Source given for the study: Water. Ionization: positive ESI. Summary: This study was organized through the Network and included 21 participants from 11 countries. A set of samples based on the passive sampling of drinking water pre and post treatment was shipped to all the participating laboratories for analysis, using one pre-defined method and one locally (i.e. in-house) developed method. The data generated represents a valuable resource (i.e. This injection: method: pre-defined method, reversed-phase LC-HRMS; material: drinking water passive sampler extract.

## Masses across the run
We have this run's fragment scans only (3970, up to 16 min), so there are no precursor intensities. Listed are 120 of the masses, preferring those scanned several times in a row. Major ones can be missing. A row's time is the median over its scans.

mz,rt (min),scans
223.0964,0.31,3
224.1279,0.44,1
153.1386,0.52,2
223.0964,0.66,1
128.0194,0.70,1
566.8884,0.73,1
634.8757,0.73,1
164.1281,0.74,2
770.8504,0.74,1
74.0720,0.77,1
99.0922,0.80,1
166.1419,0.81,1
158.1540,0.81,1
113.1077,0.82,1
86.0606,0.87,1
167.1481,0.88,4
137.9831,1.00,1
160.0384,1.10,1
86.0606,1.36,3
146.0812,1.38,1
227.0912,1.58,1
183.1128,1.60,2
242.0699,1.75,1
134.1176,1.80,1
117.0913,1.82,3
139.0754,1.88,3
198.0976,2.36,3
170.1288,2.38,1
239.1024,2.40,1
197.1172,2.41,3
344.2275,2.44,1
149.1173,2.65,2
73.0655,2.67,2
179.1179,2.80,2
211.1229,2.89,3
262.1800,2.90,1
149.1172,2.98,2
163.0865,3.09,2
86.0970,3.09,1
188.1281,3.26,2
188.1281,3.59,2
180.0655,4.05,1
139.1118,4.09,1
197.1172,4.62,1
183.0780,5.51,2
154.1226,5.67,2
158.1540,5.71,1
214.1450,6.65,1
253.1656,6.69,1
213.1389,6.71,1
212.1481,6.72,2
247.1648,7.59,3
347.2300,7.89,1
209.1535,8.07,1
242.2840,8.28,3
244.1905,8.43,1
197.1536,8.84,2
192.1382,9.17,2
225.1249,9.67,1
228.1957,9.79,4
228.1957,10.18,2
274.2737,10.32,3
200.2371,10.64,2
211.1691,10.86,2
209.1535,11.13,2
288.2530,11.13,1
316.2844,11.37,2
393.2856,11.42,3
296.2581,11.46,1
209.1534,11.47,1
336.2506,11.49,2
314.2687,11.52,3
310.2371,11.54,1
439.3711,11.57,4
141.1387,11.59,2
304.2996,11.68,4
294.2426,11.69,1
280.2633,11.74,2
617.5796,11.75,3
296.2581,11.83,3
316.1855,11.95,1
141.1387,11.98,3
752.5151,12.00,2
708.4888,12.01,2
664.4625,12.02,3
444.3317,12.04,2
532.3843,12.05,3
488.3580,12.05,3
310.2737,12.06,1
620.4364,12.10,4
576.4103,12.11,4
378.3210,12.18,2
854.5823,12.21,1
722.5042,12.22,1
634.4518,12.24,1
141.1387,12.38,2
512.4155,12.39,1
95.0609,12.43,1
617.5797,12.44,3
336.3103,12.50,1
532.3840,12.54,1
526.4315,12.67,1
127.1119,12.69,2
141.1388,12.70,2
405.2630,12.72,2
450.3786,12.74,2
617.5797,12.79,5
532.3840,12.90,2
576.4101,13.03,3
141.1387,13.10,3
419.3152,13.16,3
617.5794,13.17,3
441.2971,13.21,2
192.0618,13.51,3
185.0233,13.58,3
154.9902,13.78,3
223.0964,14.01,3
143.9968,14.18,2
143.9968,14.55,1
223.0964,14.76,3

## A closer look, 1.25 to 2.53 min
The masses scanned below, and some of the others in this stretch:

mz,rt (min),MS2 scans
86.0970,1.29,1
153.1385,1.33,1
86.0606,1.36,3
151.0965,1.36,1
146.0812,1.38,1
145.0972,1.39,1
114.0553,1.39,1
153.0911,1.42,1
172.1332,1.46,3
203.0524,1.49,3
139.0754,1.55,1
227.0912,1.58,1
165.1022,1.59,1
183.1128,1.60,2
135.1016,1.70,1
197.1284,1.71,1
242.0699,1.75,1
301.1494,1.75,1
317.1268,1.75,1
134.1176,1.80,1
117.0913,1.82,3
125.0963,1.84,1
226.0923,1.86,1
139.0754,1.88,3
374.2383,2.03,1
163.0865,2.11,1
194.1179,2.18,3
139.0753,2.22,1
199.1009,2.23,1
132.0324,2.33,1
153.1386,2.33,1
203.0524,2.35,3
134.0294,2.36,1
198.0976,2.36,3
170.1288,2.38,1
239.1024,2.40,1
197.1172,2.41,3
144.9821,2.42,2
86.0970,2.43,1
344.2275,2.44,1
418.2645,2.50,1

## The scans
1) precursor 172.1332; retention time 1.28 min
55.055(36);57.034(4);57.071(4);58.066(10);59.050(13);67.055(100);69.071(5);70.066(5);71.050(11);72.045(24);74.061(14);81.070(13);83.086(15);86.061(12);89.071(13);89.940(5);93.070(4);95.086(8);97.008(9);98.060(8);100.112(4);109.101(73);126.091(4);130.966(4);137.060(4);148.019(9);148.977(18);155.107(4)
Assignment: The ion is C9H18NO2+.
Peak assignments:
55.055 C4H7+ (C5H11NO2 lost)
57.034 C3H5O+ (C6H13NO lost)
59.050 C3H7O+ (C6H11NO lost)
67.055 C5H7+ (C4H11NO2 lost)
69.071 C5H9+ (C4H9NO2 lost)
71.050 C4H7O+ (C5H11NO lost)
81.070 C6H9+ (C3H9NO2 lost)
83.086 C6H11+ (C3H7NO2 lost)
95.086 C7H11+ (C2H7NO2 lost)
109.101 C8H13+ (CH5NO2 lost)
155.107 C9H15O2+ (NH3 lost)

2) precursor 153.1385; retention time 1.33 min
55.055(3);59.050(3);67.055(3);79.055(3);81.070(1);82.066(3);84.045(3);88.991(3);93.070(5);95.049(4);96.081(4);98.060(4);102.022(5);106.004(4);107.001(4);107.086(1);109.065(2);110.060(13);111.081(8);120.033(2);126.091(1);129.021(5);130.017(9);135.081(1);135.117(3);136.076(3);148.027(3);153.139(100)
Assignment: Best ion formula, uncertain: C9H17N2+. This spectrum alone may not be enough to confirm it.

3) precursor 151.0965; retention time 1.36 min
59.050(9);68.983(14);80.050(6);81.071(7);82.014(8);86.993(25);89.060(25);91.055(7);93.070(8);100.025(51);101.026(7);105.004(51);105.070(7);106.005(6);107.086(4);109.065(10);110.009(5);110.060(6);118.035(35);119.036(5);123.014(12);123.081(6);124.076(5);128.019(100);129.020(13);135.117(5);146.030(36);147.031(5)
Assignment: Best ion formula, uncertain: C6H15O4+. Some main peaks are unassigned, so the spectrum may be mixed.

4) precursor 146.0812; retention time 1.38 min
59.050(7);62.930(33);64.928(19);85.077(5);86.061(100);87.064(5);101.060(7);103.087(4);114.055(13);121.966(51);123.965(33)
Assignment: Likely formula C6H11NO3 ([M+H]+, ion C6H12NO3+). Some main peaks are unassigned, so the spectrum may be mixed.

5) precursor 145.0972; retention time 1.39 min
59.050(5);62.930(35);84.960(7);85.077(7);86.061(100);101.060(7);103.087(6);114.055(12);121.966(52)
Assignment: Likely formula C6H12N2O2 ([M+H]+, ion C6H13N2O2+).
Peak assignments:
59.050 C3H7O+ (C3H6N2O lost)
85.077 C4H9N2+ (C2H4O2 lost)
86.061 C4H8NO+ (C2H5NO lost)
101.060 C5H9O2+ (CH4N2 lost)
103.087 C4H11N2O+ (C2H2O lost)
114.055 C5H8NO2+ (CH5N lost)
Ranked candidates for C6H12N2O2 [M+H]+:
0.13 N,N'-Diacetylethylenediamine, CC(=O)NCCNC(C)=O
0.87 not listed

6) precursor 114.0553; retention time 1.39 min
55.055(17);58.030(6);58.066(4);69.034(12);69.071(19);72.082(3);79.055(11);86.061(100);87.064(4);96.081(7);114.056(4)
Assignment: The ion is C5H8NO2+.
Peak assignments:
55.055 C4H7+ (CHNO2 lost)
58.030 C2H4NO+ (C3H4O lost)
69.034 C4H5O+ (CH3NO lost)
86.061 C4H8NO+ (CO lost)
114.056 precursor
Ranked candidates:
0.08 Glutarimide, O=C1CCCC(=O)N1 as [M+H]+
0.04 glutaramic acid, NC(=O)CCCC(=O)O as [M+H-H2O]+
0.03 5-aminolevulinic acid, NCC(=O)CCC(=O)O as [M+H-H2O]+
0.85 not listed

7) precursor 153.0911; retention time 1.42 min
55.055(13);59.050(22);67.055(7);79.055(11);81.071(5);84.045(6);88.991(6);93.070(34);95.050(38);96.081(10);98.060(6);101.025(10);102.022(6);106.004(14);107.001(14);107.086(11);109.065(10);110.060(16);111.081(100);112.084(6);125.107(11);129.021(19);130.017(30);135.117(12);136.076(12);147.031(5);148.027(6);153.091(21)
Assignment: The ion is C9H13O2+.
Peak assignments:
55.055 C4H7+ (C5H6O2 lost)
59.050 C3H7O+ (C6H6O lost)
67.055 C5H7+ (C4H6O2 lost)
79.055 C6H7+ (C3H6O2 lost)
81.071 C6H9+ (C3H4O2 lost)
93.070 C7H9+ (C2H4O2 lost)
95.050 C6H7O+ (C3H6O lost)
107.086 C8H11+ (CH2O2 lost)
109.065 C7H9O+ (C2H4O lost)
111.081 C7H11O+ (C2H2O lost)
153.091 precursor

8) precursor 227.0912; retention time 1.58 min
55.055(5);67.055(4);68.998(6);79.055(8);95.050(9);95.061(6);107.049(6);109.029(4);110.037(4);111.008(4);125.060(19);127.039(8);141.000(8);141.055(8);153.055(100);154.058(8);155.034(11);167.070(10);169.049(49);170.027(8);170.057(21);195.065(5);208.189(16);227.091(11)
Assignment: Likely formula C11H14O5 ([M+H]+, ion C11H15O5+).
Peak assignments:
55.055 C4H7+ (C7H8O5 lost)
68.998 C3HO2+ (C8H14O3 lost)
79.055 C6H7+ (C5H8O5 lost)
95.050 C6H7O+ (C5H8O4 lost)
107.049 C7H7O+ (C4H8O4 lost)
125.060 C7H9O2+ (C4H6O3 lost)
127.039 C6H7O3+ (C5H8O2 lost)
141.055 C7H9O3+ (C4H6O2 lost)
153.055 C8H9O3+ (C3H6O2 lost)
155.034 C7H7O4+ (C4H8O lost)
167.070 C9H11O3+ (C2H4O2 lost)
169.049 C8H9O4+ (C3H6O lost)
170.057 C8H10O4+•
195.065 C10H11O4+ (CH4O lost)
227.091 precursor
Ranked candidates for C11H14O5 [M+H]+:
0.43 2,6-dimethoxy-1-acetonylquinol, COC1=CC(=O)C=C(OC)C1(O)CC(C)=O
0.57 not listed

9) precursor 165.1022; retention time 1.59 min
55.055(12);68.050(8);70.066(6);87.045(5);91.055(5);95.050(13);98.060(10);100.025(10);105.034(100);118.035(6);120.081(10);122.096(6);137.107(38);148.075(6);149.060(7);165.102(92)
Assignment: The ion is C9H13N2O+.
Peak assignments:
55.055 C4H7+ (C5H6N2O lost)
68.050 C4H6N+ (C5H7NO lost)
70.066 C4H8N+ (C5H5NO lost)
91.055 C7H7+ (C2H6N2O lost)
95.050 C6H7O+ (C3H6N2 lost)
98.060 C5H8NO+ (C4H5N lost)
105.034 C7H5O+ (C2H8N2 lost)
120.081 C8H10N+ (CH3NO lost)
122.096 C8H12N+ (HNCO lost)
137.107 C8H13N2+ (CO lost)
148.075 C9H10NO+ (NH3 lost)
165.102 precursor

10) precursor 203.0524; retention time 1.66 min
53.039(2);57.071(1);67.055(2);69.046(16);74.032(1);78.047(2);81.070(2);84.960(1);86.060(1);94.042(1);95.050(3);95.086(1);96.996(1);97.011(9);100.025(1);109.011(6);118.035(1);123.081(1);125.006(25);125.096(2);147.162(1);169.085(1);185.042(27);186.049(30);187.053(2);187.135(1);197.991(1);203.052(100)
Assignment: [M+H]+ of C12H10OS; best candidate, uncertain: Diphenylsulfoxide, [O-][S+](c1ccccc1)c1ccccc1. Likely class: Benzene and substituted derivatives.
Peak assignments:
53.039 C4H5+ (C8H6OS lost)
67.055 C5H7+ (C7H4OS lost)
95.050 C6H7O+ (C6H4S lost)
97.011 C5H5S+ (C7H6O lost)
109.011 C6H5S+ (C6H6O lost)
125.006 C6H5OS+ (C6H6 lost)
185.042 C12H9S+ (H2O lost)
186.049 C12H10S+•
203.052 precursor
Ranked candidates for C12H10OS [M+H]+:
0.58 Diphenylsulfoxide, [O-][S+](c1ccccc1)c1ccccc1
0.42 not listed

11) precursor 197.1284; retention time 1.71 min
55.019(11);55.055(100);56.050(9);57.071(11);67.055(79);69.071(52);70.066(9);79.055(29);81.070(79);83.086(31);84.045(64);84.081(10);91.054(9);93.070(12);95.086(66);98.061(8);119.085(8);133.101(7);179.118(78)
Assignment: The ion is C10H17N2O2+.
Peak assignments:
55.019 C3H3O+ (C7H14N2O lost)
55.055 C4H7+ (C6H10N2O2 lost)
56.050 C3H6N+ (C7H11NO2 lost)
57.071 C4H9+ (C6H8N2O2 lost)
67.055 C5H7+ (C5H10N2O2 lost)
69.071 C5H9+ (C5H8N2O2 lost)
70.066 C4H8N+ (C6H9NO2 lost)
79.055 C6H7+ (C4H10N2O2 lost)
81.070 C6H9+ (C4H8N2O2 lost)
83.086 C6H11+ (C4H6N2O2 lost)
84.045 C4H6NO+ (C6H11NO lost)
84.081 C5H10N+ (C5H7NO2 lost)
91.054 C7H7+ (C3H10N2O2 lost)
93.070 C7H9+ (C3H8N2O2 lost)
95.086 C7H11+ (C3H6N2O2 lost)
98.061 C5H8NO+ (C5H9NO lost)
119.085 C9H11+ (CH6N2O2 lost)
179.118 C10H15N2O+ (H2O lost)

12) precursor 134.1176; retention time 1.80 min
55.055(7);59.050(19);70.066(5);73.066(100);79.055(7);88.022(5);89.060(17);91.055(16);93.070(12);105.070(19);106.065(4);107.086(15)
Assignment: The ion is C6H16NO2+.
Peak assignments:
55.055 C4H7+
59.050 C3H7O+ (C3H9NO lost)
70.066 C4H8N+
73.066 C4H9O+ (C2H7NO lost)
89.060 C4H9O2+ (C2H7N lost)

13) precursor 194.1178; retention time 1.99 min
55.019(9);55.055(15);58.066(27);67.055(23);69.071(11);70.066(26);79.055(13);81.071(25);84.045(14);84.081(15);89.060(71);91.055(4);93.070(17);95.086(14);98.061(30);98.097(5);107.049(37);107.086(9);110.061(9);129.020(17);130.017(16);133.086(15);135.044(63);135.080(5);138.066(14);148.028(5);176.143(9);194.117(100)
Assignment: The ion is C11H16NO2+.
Peak assignments:
55.019 C3H3O+ (C8H13NO lost)
55.055 C4H7+ (C7H9NO2 lost)
58.066 C3H8N+ (C8H8O2 lost)
67.055 C5H7+ (C6H9NO2 lost)
69.071 C5H9+ (C6H7NO2 lost)
70.066 C4H8N+ (C7H8O2 lost)
79.055 C6H7+ (C5H9NO2 lost)
81.071 C6H9+ (C5H7NO2 lost)
84.045 C4H6NO+ (C7H10O lost)
84.081 C5H10N+ (C6H6O2 lost)
91.055 C7H7+ (C4H9NO2 lost)
93.070 C7H9+ (C4H7NO2 lost)
95.086 C7H11+ (C4H5NO2 lost)
98.061 C5H8NO+ (C6H8O lost)
98.097 C6H12N+ (C5H4O2 lost)
107.049 C7H7O+ (C4H9NO lost)
107.086 C8H11+ (C3H5NO2 lost)
110.061 C6H8NO+ (C5H8O lost)
135.044 C8H7O2+ (C3H9N lost)
135.080 C9H11O+ (C2H5NO lost)
194.117 precursor

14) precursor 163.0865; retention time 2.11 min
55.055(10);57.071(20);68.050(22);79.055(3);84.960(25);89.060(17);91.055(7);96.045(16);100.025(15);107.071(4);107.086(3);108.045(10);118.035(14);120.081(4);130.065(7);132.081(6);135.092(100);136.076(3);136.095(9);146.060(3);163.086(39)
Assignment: The ion is C9H11N2O+.
Peak assignments:
55.055 C4H7+ (C5H4N2O lost)
68.050 C4H6N+ (C5H5NO lost)
91.055 C7H7+ (C2H4N2O lost)
96.045 C5H6NO+ (C4H5N lost)
108.045 C6H6NO+ (C3H5N lost)
135.092 C8H11N2+ (CO lost)
163.086 precursor
Ranked candidates for C9H10N2O [M+H]+:
0.08 4-(2-formylpyrrol-1-yl)butanenitrile, N#CCCCn1cccc1C=O
0.04 4-(5-formyl-1H-pyrrol-2-yl)butanenitrile, N#CCCCc1ccc(C=O)[nH]1
0.03 bis(1H-pyrrol-2-yl)methanol, OC(c1ccc[nH]1)c1ccc[nH]1
0.85 not listed

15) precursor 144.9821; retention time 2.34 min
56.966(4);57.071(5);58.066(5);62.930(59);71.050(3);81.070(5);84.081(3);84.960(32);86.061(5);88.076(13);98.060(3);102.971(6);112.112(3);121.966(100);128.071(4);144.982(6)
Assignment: Probably not a sample metabolite as such: iron adduct ion, FeC3H7NO2+.

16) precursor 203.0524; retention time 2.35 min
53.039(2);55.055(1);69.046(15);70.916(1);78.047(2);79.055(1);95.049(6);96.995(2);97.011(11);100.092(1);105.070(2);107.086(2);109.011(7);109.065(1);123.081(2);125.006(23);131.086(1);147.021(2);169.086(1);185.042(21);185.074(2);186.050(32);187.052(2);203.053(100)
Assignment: [M+H]+ of C12H10OS; best candidate, uncertain: Diphenylsulfoxide, [O-][S+](c1ccccc1)c1ccccc1. Likely class: Benzene and substituted derivatives.
Peak assignments:
53.039 C4H5+ (C8H6OS lost)
79.055 C6H7+ (C6H4OS lost)
95.049 C6H7O+ (C6H4S lost)
97.011 C5H5S+ (C7H6O lost)
105.070 C8H9+ (C4H2OS lost)
109.011 C6H5S+ (C6H6O lost)
125.006 C6H5OS+ (C6H6 lost)
185.042 C12H9S+ (H2O lost)
186.050 C12H10S+•
203.053 precursor
Ranked candidates for C12H10OS [M+H]+:
0.58 Diphenylsulfoxide, [O-][S+](c1ccccc1)c1ccccc1
0.42 not listed

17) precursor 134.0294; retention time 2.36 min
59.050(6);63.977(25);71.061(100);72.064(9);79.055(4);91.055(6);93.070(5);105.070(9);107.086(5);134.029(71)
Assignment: Formula: undetermined. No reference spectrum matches.

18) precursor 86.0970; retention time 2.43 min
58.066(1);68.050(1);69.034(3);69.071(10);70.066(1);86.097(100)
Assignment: Best ion formula, uncertain: C5H12N+.
Peak assignments:
58.066 C3H8N+ (C2H4 lost)
69.071 C5H9+ (NH3 lost)
70.066 C4H8N+ (CH4 lost)
86.097 precursor
Ranked candidates:
0.14 Piperidine, C1CCNCC1 as [M+H]+
0.08 methyl-methylidene-propan-2-ylazanium, C=[N+](C)C(C)C as [M]+
0.03 2-methylbutan-1-imine, CCC(C)C=N as [M+H]+
0.75 not listed

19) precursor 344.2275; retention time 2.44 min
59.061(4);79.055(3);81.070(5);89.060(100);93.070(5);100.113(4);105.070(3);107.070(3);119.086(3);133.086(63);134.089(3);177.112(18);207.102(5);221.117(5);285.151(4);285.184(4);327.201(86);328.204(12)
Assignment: Best structure, with high confidence: heptaethylene glycol, OCCOCCOCCOCCOCCOCCOCCO (C14H30O8, [M+NH4]+).
Peak assignments:
81.070 C6H9+
89.060 C4H9O2+ from *CCOCCO
93.070 C7H9+
133.086 C6H13O3+ from *CCOCCOCCO
177.112 C8H17O4+ from *CCOCCOCCOCCO
Ranked candidates for C14H30O8 [M+NH4]+:
0.93 heptaethylene glycol, OCCOCCOCCOCCOCCOCCOCCO
0.07 not listed

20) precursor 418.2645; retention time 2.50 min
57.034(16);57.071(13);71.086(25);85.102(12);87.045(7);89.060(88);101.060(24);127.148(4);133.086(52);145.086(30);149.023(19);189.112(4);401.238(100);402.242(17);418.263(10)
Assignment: Likely formula C17H36O10 ([M+NH4]+, ion C17H40NO10+).
Peak assignments:
57.034 C3H5O+
57.071 C4H9+
71.086 C5H11+
85.102 C6H13+
87.045 C4H7O2+
89.060 C4H9O2+
101.060 C5H9O2+
127.148 C9H19+
133.086 C6H13O3+
145.086 C7H13O3+
149.023 C8H5O3+
401.238 C17H37O10+ (NH3 lost)
418.263 precursor
Ranked candidates for C17H36O10 [M+NH4]+:
0.08 OCCOCCOCCOCCOCCOCC(O)COCCOCCO (in silico)
0.07 OCCOCCOCCOCCOCC(O)COCCOCCOCCO (in silico)
0.85 not listed

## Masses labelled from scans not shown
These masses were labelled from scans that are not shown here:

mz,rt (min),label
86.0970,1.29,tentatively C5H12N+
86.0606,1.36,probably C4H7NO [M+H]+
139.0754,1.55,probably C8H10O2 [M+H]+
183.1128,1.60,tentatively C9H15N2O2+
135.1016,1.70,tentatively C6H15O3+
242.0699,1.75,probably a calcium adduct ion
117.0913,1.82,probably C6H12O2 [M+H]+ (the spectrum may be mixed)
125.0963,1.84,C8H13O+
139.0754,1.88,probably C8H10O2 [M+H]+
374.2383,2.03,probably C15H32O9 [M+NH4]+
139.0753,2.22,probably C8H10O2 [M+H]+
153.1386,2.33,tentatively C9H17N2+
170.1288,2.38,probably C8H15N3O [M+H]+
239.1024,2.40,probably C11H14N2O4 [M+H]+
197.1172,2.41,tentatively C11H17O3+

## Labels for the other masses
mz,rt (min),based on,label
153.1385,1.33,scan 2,tentatively C9H17N2+
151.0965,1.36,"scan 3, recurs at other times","tentatively C6H15O4+ (the spectrum may be mixed) (perhaps background, or a peak's tail)"
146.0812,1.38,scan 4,probably C6H11NO3 [M+H]+ (the spectrum may be mixed)
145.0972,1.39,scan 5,probably C6H12N2O2 [M+H]+
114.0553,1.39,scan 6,C5H8NO2+
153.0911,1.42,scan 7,C9H13O2+
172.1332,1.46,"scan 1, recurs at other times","C9H18NO2+ (perhaps background, or a peak's tail)"
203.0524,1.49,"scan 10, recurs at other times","tentatively Diphenylsulfoxide, C12H10OS [M+H]+, usually a lab contaminant (perhaps background, or a peak's tail)"
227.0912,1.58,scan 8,probably C11H14O5 [M+H]+
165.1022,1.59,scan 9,C9H13N2O+
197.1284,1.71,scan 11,C10H17N2O2+
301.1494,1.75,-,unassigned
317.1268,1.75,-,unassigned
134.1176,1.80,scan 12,C6H16NO2+
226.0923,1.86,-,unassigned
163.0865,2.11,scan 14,C9H11N2O+
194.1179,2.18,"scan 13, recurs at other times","C11H16NO2+ (perhaps background, or a peak's tail)"
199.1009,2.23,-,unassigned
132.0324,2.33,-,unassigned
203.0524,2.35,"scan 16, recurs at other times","tentatively Diphenylsulfoxide, C12H10OS [M+H]+, usually a lab contaminant (perhaps background, or a peak's tail)"
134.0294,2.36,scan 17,unassigned
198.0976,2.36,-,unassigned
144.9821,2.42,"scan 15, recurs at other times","probably an iron adduct ion (perhaps background, or a peak's tail)"
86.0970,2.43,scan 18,tentatively C5H12N+
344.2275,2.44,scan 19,"heptaethylene glycol, C14H30O8 [M+NH4]+, usually a lab contaminant"
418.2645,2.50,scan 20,probably C17H36O10 [M+NH4]+